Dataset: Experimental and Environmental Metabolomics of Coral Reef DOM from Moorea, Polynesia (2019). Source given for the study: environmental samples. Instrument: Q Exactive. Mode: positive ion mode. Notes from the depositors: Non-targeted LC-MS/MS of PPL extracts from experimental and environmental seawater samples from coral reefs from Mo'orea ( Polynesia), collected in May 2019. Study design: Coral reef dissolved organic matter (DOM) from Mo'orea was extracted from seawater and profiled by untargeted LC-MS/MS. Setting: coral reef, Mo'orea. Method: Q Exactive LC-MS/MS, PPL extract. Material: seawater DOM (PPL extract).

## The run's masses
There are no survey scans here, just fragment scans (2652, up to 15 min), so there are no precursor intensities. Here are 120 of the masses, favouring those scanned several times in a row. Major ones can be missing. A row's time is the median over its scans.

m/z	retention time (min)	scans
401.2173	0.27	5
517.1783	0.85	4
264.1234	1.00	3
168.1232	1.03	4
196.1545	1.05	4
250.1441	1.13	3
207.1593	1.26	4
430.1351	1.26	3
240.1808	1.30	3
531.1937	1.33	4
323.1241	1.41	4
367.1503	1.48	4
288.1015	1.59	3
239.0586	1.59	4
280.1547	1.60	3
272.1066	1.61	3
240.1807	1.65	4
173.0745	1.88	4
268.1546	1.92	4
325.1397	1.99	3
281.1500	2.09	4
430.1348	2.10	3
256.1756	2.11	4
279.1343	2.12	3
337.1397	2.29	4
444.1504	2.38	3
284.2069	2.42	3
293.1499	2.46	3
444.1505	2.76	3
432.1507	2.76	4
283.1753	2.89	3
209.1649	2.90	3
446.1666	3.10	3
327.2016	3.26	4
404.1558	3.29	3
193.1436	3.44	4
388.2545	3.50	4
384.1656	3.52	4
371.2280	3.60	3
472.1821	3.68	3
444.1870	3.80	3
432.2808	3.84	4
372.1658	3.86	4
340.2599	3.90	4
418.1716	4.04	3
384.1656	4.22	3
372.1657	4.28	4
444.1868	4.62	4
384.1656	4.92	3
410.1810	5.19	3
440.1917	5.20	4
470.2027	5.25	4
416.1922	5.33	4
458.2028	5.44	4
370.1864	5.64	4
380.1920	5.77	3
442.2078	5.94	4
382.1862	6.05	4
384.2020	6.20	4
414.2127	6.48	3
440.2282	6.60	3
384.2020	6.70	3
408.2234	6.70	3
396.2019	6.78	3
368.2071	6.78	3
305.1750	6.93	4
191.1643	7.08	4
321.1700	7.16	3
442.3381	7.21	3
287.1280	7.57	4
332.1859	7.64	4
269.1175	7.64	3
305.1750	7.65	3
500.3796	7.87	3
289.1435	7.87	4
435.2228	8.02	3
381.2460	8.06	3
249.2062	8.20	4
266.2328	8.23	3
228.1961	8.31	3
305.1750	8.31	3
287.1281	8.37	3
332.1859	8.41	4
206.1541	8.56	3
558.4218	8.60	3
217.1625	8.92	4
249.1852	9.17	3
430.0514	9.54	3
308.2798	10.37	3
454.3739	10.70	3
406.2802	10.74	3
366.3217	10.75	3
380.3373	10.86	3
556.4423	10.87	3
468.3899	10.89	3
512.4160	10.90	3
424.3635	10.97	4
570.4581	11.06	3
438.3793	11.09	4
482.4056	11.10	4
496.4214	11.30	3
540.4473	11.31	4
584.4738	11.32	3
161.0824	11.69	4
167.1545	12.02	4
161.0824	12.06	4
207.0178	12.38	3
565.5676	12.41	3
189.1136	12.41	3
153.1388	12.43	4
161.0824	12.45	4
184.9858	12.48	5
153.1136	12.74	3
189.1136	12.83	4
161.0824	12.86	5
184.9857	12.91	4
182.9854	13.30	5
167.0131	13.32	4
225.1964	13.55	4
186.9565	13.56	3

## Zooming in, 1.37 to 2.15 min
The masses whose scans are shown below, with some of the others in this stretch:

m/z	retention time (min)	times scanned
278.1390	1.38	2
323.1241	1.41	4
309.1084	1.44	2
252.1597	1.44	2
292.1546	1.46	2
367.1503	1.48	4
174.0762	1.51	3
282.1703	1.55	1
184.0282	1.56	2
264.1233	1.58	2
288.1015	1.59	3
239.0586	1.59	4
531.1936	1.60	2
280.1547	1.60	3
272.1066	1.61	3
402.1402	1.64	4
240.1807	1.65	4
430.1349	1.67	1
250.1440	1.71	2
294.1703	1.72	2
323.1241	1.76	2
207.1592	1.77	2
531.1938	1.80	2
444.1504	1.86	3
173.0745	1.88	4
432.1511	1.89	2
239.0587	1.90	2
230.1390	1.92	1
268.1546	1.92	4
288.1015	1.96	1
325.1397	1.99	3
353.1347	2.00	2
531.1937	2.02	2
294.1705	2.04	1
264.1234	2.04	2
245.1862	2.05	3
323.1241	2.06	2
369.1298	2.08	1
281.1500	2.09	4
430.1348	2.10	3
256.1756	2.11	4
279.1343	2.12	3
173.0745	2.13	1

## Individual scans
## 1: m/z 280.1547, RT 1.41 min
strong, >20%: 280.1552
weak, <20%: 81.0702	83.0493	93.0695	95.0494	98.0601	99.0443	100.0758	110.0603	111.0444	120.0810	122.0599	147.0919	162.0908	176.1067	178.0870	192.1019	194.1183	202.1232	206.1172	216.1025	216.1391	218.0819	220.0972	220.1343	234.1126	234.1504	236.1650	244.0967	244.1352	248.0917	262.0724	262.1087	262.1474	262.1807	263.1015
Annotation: Best ion formula, uncertain: C15H22NO4+. Estimated probability 0.85.
Peaks: 81.0702 C6H9+; 83.0493 C5H7O+; 93.0695 C7H9+; 95.0494 C6H7O+; 98.0601 C5H8NO+; 99.0443 C5H7O2+; 100.0758 C5H10NO+; 110.0603 C6H8NO+; 111.0444 C6H7O2+; 120.0810 C8H10N+; 122.0599 C7H8NO+; 162.0908 C10H12NO+; 176.1067 C11H14NO+; 178.0870 C10H12NO2+; 192.1019 C11H14NO2+ loss of C4H8O2; 194.1183 C11H16NO2+ loss of C4H6O2; 202.1232 C13H16NO+ loss of C2H6O3; 206.1172 C12H16NO2+ loss of C3H6O2; 216.1025 C13H14NO2+; 216.1391 C14H18NO+ loss of CH2O2 + H2O; 218.0819 C12H12NO3+; 220.0972 C12H14NO3+ loss of C3H8O; 220.1343 C13H18NO2+ loss of C2H4O2; 234.1126 C13H16NO3+ loss of C2H6O; 236.1650 C14H22NO2+ loss of CO2; 280.1552 C15H22NO4+ (precursor)

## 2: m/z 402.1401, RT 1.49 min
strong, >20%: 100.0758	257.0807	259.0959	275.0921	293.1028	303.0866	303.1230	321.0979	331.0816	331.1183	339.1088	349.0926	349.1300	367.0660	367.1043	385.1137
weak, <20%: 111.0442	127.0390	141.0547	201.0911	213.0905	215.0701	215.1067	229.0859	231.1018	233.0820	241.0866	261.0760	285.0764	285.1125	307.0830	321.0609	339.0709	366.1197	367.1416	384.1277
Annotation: Composition C17H24NO10+; not identified further. Estimated probability 1.00.
Peaks: 111.0442 C6H7O2+; 127.0390 C6H7O3+; 141.0547 C7H9O3+; 201.0911 C13H13O2+; 213.0905 C14H13O2+; 215.0701 C13H11O3+; 215.1067 C14H15O2+; 229.0859 C14H13O3+; 231.1018 C14H15O3+; 233.0820 C13H13O4+; 241.0866 C15H13O3+; 257.0807 C15H13O4+; 259.0959 C15H15O4+; 261.0760 C14H13O5+; 275.0921 C15H15O5+; 285.0764 C16H13O5+; 293.1028 C15H17O6+; 303.0866 C16H15O6+; 321.0609 C15H13O8+; 321.0979 C16H17O7+; 331.0816 C17H15O7+; 339.0709 C15H15O9+; 339.1088 C16H19O8+ loss of CH5NO2; 349.0926 C17H17O8+ loss of 2 H2O + NH3; 366.1197 C17H20NO8+ loss of 2 H2O; 385.1137 C17H21O10+ loss of NH3

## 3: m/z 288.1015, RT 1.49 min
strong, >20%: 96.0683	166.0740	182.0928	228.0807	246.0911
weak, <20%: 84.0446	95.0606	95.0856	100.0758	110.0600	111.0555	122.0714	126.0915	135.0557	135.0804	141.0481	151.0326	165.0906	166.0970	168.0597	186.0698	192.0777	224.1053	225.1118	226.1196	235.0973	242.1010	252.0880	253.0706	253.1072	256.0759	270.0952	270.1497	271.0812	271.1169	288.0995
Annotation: Likely formula C11H17N3O4S ([M+H]+, ion C11H18N3O4S+). Estimated probability 0.87.
Peaks: 95.0606 C5H7N2+; 100.0758 C5H10NO+; 111.0555 C5H7N2O+; 122.0714 C6H8N3+; 126.0915 C7H12NO+; 135.0557 C7H7N2O+; 141.0481 C6H9N2S+; 151.0326 C7H7N2S+; 165.0906 C10H13O2+; 166.0740 C8H10N2O2+•; 168.0597 C7H10N3S+; 182.0928 C8H12N3O2+; 186.0698 C7H12N3OS+; 192.0777 C9H10N3O2+; 228.0807 C9H14N3O2S+ loss of C2H4O2; 246.0911 C9H16N3O3S+ loss of C2H2O; 256.0759 C10H14N3O3S+ loss of CH4O; 288.0995 C11H18N3O4S+ (precursor)

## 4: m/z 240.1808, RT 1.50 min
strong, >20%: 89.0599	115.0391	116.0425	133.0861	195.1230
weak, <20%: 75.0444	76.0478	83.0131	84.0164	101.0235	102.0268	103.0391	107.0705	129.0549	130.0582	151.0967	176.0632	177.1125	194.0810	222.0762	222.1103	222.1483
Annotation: Likely formula C10H22O5 ([M+NH4]+, ion C10H26NO5+). Estimated probability 0.88.
Peaks: 75.0444 C3H7O2+; 83.0131 C4H3O2+; 89.0599 C4H9O2+; 101.0235 C4H5O3+; 103.0391 C4H7O3+; 107.0705 C4H11O3+; 115.0391 C5H7O3+; 151.0967 C6H15O4+ loss of C4H11NO; 177.1125 C8H17O4+; 195.1230 C8H19O5+ loss of C2H7N

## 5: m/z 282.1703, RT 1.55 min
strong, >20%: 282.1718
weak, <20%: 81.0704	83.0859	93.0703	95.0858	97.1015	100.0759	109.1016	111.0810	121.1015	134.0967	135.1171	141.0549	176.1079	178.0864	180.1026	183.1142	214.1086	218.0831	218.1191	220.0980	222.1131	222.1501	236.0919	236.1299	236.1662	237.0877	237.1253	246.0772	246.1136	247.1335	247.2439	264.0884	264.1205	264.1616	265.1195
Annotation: Composition C15H24NO4+; not identified further.

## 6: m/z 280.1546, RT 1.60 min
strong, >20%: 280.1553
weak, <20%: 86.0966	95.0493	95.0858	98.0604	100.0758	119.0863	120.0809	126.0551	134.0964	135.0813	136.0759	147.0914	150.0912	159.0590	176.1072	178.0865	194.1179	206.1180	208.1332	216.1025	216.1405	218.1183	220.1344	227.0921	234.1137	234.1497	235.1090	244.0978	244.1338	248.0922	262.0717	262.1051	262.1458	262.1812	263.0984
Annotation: Best ion formula, uncertain: C15H22NO4+. Estimated probability 0.88.
Peaks: 86.0966 C5H12N+; 95.0493 C6H7O+; 95.0858 C7H11+; 98.0604 C5H8NO+; 100.0758 C5H10NO+; 119.0863 C9H11+; 120.0809 C8H10N+; 126.0551 C6H8NO2+; 134.0964 C9H12N+; 135.0813 C9H11O+; 136.0759 C8H10NO+; 150.0912 C9H12NO+; 176.1072 C11H14NO+; 178.0865 C10H12NO2+; 194.1179 C11H16NO2+ loss of C4H6O2; 206.1180 C12H16NO2+ loss of C3H6O2; 208.1332 C12H18NO2+ loss of C3H4O2; 216.1025 C13H14NO2+; 218.1183 C13H16NO2+ loss of C2H6O2; 220.1344 C13H18NO2+ loss of C2H4O2; 234.1137 C13H16NO3+ loss of C2H6O; 234.1497 C14H20NO2+ loss of CH2O2; 244.1338 C15H18NO2+ loss of 2 H2O; 280.1553 C15H22NO4+ (precursor)

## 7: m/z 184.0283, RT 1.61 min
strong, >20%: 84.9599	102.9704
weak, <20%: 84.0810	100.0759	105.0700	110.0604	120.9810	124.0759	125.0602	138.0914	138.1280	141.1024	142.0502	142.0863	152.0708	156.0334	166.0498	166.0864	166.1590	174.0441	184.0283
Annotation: Reads as inorganic or metal-containing ion. A better scan would help confirm this. Estimated probability 0.78.

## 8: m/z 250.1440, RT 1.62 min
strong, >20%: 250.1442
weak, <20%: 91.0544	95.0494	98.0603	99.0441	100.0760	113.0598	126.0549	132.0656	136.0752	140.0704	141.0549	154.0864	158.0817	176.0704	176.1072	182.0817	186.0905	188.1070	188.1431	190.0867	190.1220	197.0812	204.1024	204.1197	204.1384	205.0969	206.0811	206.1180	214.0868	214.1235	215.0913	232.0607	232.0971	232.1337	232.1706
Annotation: Composition C14H20NO3+; not identified further. Estimated probability 1.00.
Peaks: 91.0544 C7H7+; 95.0494 C6H7O+; 98.0603 C5H8NO+; 99.0441 C5H7O2+; 100.0760 C5H10NO+; 113.0598 C6H9O2+; 126.0549 C6H8NO2+; 132.0656 C5H10NO3+; 136.0752 C8H10NO+; 140.0704 C7H10NO2+; 141.0549 C7H9O3+; 154.0864 C8H12NO2+ loss of C6H8O; 158.0817 C7H12NO3+ loss of C7H8; 176.0704 C10H10NO2+ loss of C4H10O; 176.1072 C11H14NO+ loss of C3H6O2; 182.0817 C9H12NO3+ loss of C5H8; 188.1070 C12H14NO+ loss of C2H6O2; 188.1431 C13H18N+ loss of CH2O3; 190.0867 C11H12NO2+ loss of C3H8O; 190.1220 C12H16NO+ loss of C2H4O2; 204.1024 C12H14NO2+ loss of C2H6O; 204.1384 C13H18NO+ loss of CH2O2; 206.0811 C11H12NO3+ loss of C3H8; 206.1180 C12H16NO2+ loss of C2H4O; 214.1235 C14H16NO+ loss of 2 H2O; 232.1337 C14H18NO2+ loss of H2O; 250.1442 C14H20NO3+ (precursor)

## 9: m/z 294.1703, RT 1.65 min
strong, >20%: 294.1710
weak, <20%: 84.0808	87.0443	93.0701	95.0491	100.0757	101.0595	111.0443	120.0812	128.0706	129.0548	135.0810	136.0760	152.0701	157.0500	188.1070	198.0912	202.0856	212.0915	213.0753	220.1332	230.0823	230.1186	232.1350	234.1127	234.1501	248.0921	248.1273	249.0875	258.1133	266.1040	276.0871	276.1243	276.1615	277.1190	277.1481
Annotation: Best ion formula, uncertain: C16H24NO4+.

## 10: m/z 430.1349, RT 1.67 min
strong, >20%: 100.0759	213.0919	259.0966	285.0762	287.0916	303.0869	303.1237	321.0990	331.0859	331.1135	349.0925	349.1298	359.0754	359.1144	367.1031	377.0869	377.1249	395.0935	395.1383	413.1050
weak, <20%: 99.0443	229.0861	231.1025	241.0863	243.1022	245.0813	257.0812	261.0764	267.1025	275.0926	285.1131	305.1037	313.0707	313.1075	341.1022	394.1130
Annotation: Composition C18H24NO11+; not identified further. Estimated probability 0.98.
Peaks: 99.0443 C5H7O2+; 213.0919 C14H13O2+; 229.0861 C14H13O3+; 231.1025 C14H15O3+; 241.0863 C15H13O3+; 243.1022 C15H15O3+; 245.0813 C14H13O4+; 257.0812 C15H13O4+; 259.0966 C15H15O4+; 261.0764 C14H13O5+; 267.1025 C17H15O3+; 275.0926 C15H15O5+; 285.0762 C16H13O5+; 285.1131 C17H17O4+; 287.0916 C16H15O5+; 303.0869 C16H15O6+; 303.1237 C17H19O5+; 313.0707 C17H13O6+; 349.0925 C17H17O8+; 367.1031 C17H19O9+ loss of CH5NO2; 377.0869 C18H17O9+ loss of 2 H2O + NH3; 394.1130 C18H20NO9+ loss of 2 H2O

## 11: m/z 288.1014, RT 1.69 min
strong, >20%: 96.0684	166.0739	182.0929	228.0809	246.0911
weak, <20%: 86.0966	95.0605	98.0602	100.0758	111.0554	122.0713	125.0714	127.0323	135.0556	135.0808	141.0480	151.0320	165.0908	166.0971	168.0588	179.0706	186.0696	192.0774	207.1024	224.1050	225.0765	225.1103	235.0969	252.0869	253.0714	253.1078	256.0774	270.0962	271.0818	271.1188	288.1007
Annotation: Likely formula C11H17N3O4S ([M+H]+, ion C11H18N3O4S+). Estimated probability 0.88. Likely class: Carboxylic acids and derivatives.
Peaks: 95.0605 C5H7N2+; 111.0554 C5H7N2O+; 122.0713 C6H8N3+; 135.0556 C7H7N2O+; 141.0480 C6H9N2S+; 151.0320 C7H7N2S+; 165.0908 C10H13O2+; 166.0739 C8H10N2O2+•; 168.0588 C7H10N3S+; 182.0929 C8H12N3O2+; 186.0696 C7H12N3OS+; 192.0774 C9H10N3O2+; 228.0809 C9H14N3O2S+ loss of C2H4O2; 246.0911 C9H16N3O3S+ loss of C2H2O; 288.1007 C11H18N3O4S+ (precursor)

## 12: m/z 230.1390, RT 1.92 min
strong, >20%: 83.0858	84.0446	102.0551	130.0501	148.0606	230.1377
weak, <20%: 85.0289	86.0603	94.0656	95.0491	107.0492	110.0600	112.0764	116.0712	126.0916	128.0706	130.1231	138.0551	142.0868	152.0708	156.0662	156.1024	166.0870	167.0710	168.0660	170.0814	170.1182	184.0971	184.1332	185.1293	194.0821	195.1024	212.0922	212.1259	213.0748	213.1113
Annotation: [M+H]+ of C11H19NO4, probably 2-(cyclohexylamino)pentanedioic acid, O=C(O)CCC(NC1CCCCC1)C(=O)O. Estimated probability 0.72.
Peaks: 83.0858 C6H11+ (piece *C1CCCCC1); 84.0446 C4H6NO+; 86.0603 C4H8NO+; 95.0491 C6H7O+; 102.0551 C4H8NO2+; 107.0492 C7H7O+; 110.0600 C6H8NO+; 126.0916 C7H12NO+; 128.0706 C6H10NO2+; 130.0501 C5H8NO3+; 130.1231 C7H16NO+; 148.0606 C5H10NO4+ (piece *NC(CCC(=O)O)C(=O)O); 152.0708 C8H10NO2+; 156.1024 C8H14NO2+ (piece *C(NC1CCCCC1)C(=O)O); 167.0710 C9H11O3+; 170.0814 C8H12NO3+ loss of C3H8O; 184.0971 C9H14NO3+ loss of C2H6O; 184.1332 C10H18NO2+ loss of CH2O2; 230.1377 C11H20NO4+ (precursor)
Possible structures for C11H19NO4 [M+H]+ (probability): 2-(cyclohexylamino)pentanedioic acid, O=C(O)CCC(NC1CCCCC1)C(=O)O (0.72); something else (0.28)

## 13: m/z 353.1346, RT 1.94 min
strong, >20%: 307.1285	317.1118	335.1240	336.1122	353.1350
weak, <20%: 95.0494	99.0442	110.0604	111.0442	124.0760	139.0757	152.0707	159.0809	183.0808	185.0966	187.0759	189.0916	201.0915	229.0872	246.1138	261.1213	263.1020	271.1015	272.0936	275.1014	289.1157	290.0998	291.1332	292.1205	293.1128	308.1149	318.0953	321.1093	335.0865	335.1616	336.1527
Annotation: Best ion formula, uncertain: C16H21N2O7+. Estimated probability 0.60.
Peaks: 95.0494 C6H7O+; 99.0442 C5H7O2+; 110.0604 C6H8NO+; 111.0442 C6H7O2+; 124.0760 C7H10NO+; 139.0757 C8H11O2+; 152.0707 C8H10NO2+; 159.0809 C11H11O+; 183.0808 C13H11O+; 185.0966 C13H13O+; 187.0759 C12H11O2+; 189.0916 C12H13O2+; 201.0915 C13H13O2+; 263.1020 C13H15N2O4+ loss of C3H6O3; 289.1157 C12H19NO7+•; 293.1128 C14H17N2O5+ loss of C2H4O2; 307.1285 C15H19N2O5+ loss of CH2O2; 321.1093 C15H17N2O6+ loss of CH4O; 335.1240 C16H19N2O6+ loss of H2O; 353.1350 C16H21N2O7+ (precursor)

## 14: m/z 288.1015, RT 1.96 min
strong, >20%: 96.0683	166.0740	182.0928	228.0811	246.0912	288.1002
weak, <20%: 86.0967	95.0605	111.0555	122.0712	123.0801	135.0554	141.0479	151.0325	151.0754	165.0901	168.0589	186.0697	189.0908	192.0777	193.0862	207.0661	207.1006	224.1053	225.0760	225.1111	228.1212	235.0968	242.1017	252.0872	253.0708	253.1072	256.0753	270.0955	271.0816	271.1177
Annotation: Likely formula C11H17N3O4S ([M+H]+, ion C11H18N3O4S+). Estimated probability 0.87.
Peaks: 86.0967 C5H12N+; 95.0605 C5H7N2+; 111.0555 C5H7N2O+; 122.0712 C6H8N3+; 135.0554 C7H7N2O+; 141.0479 C6H9N2S+; 151.0325 C7H7N2S+; 166.0740 C8H10N2O2+•; 168.0589 C7H10N3S+; 182.0928 C8H12N3O2+; 186.0697 C7H12N3OS+; 192.0777 C9H10N3O2+; 228.0811 C9H14N3O2S+ loss of C2H4O2; 246.0912 C9H16N3O3S+ loss of C2H2O; 256.0753 C10H14N3O3S+ loss of CH4O; 288.1002 C11H18N3O4S+ (precursor)

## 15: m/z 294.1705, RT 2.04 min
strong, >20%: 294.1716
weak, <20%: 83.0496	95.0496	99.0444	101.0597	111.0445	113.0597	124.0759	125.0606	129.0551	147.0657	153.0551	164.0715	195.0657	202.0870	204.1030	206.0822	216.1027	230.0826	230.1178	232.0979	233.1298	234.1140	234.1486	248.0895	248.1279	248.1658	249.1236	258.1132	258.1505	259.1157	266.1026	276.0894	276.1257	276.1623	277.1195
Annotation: Best ion formula, uncertain: C16H24NO4+. Estimated probability 0.89.
Peaks: 83.0496 C5H7O+; 95.0496 C6H7O+; 99.0444 C5H7O2+; 101.0597 C5H9O2+; 111.0445 C6H7O2+; 113.0597 C6H9O2+; 124.0759 C7H10NO+; 125.0606 C7H9O2+; 129.0551 C6H9O3+; 147.0657 C6H11O4+; 153.0551 C8H9O3+; 164.0715 C9H10NO2+; 195.0657 C10H11O4+ loss of C6H13N; 204.1030 C12H14NO2+ loss of C4H10O2; 206.0822 C11H12NO3+ loss of C5H12O; 216.1027 C13H14NO2+; 230.1178 C14H16NO2+; 232.0979 C13H14NO3+; 234.1486 C14H20NO2+ loss of C2H4O2; 248.1279 C14H18NO3+ loss of C2H6O; 248.1658 C15H22NO2+ loss of CH2O2; 294.1716 C16H24NO4+ (precursor)

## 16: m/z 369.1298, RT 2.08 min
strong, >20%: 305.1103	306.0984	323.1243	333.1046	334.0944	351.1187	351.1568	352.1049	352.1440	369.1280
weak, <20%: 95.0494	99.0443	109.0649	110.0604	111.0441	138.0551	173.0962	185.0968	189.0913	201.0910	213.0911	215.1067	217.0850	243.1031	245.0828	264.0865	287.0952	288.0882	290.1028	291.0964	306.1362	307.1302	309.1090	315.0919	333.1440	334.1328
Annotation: Composition C16H21N2O8+; not identified further. A better scan would help confirm this. Estimated probability 0.92.
Peaks: 95.0494 C6H7O+; 99.0443 C5H7O2+; 109.0649 C7H9O+; 110.0604 C6H8NO+; 111.0441 C6H7O2+; 138.0551 C7H8NO2+; 173.0962 C12H13O+; 185.0968 C13H13O+; 189.0913 C12H13O2+; 201.0910 C13H13O2+; 213.0911 C14H13O2+; 215.1067 C14H15O2+; 264.0865 C13H14NO5+; 290.1028 C15H16NO5+ loss of CH5NO3; 305.1103 C12H19NO8+•; 306.0984 C15H16NO6+ loss of CH5NO2; 307.1302 C15H19N2O5+ loss of CH2O3; 309.1090 C14H17N2O6+ loss of C2H4O2; 323.1243 C15H19N2O6+ loss of CH2O2; 351.1187 C16H19N2O7+ loss of H2O; 369.1280 C16H21N2O8+ (precursor)

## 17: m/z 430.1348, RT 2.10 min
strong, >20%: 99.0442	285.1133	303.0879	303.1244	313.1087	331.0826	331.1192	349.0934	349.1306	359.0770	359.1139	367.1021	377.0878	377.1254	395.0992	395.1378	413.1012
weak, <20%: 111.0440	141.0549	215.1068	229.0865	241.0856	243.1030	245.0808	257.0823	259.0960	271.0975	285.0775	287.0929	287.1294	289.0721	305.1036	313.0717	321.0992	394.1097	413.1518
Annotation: Likely formula C18H20O11 ([M+NH4]+, ion C18H24NO11+).

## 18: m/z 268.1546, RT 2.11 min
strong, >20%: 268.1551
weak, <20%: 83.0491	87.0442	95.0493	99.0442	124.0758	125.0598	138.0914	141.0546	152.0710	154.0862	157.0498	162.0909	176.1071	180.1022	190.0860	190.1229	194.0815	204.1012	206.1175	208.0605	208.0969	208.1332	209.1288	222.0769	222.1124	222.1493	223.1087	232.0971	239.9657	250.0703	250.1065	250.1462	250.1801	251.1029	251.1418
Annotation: Best ion formula, uncertain: C14H22NO4+. Estimated probability 0.80.
Peaks: 83.0491 C5H7O+; 87.0442 C4H7O2+; 95.0493 C6H7O+; 99.0442 C5H7O2+; 124.0758 C7H10NO+; 125.0598 C7H9O2+; 138.0914 C8H12NO+; 141.0546 C7H9O3+; 152.0710 C8H10NO2+; 154.0862 C8H12NO2+; 157.0498 C7H9O4+; 162.0909 C10H12NO+; 176.1071 C11H14NO+ loss of C3H8O3; 180.1022 C10H14NO2+ loss of C4H8O2; 190.0860 C11H12NO2+; 190.1229 C12H16NO+ loss of C2H6O3; 194.0815 C10H12NO3+ loss of C4H10O; 204.1012 C12H14NO2+; 206.1175 C12H16NO2+ loss of C2H6O2; 208.0969 C11H14NO3+ loss of C3H8O; 208.1332 C12H18NO2+ loss of C2H4O2; 222.1124 C12H16NO3+ loss of C2H6O; 222.1493 C13H20NO2+ loss of CH2O2; 268.1551 C14H22NO4+ (precursor)

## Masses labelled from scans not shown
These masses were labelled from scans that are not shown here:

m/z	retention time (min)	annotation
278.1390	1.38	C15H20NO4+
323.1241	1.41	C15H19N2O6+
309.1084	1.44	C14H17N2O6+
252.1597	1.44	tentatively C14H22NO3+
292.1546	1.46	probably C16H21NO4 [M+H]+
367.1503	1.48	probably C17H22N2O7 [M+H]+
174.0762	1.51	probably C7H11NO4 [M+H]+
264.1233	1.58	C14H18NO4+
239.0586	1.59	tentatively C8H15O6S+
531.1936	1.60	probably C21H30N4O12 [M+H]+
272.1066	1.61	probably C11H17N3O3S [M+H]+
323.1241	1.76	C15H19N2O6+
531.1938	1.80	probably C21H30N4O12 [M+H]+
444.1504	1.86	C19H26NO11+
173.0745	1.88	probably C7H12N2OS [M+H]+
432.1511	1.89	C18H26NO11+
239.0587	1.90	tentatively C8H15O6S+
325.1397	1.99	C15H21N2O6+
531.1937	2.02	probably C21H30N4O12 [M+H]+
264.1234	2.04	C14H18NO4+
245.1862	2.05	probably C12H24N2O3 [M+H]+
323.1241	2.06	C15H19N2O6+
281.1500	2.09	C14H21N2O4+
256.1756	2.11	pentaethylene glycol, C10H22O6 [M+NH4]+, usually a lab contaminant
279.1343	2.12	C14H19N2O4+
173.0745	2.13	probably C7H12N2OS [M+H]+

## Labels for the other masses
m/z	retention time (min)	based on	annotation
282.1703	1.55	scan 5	probably C15H24NO4+
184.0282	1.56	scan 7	probably an inorganic or metal-containing ion
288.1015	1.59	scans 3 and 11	probably C11H17N3O4S [M+H]+
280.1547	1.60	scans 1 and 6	tentatively C15H22NO4+
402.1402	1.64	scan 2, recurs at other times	C17H24NO10+ (perhaps background, or a peak's tail)
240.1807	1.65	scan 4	probably C10H22O5 [M+NH4]+
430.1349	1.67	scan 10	C18H24NO11+
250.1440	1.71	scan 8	C14H20NO3+
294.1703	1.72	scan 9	tentatively C16H24NO4+
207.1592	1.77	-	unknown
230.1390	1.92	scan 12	likely 2-(cyclohexylamino)pentanedioic acid, C11H19NO4 [M+H]+
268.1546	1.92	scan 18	tentatively C14H22NO4+
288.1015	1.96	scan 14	probably C11H17N3O4S [M+H]+
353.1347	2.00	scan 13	tentatively C16H21N2O7+
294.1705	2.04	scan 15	tentatively C16H24NO4+
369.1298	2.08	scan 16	probably C16H21N2O8+
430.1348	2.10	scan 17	probably C18H20O11 [M+NH4]+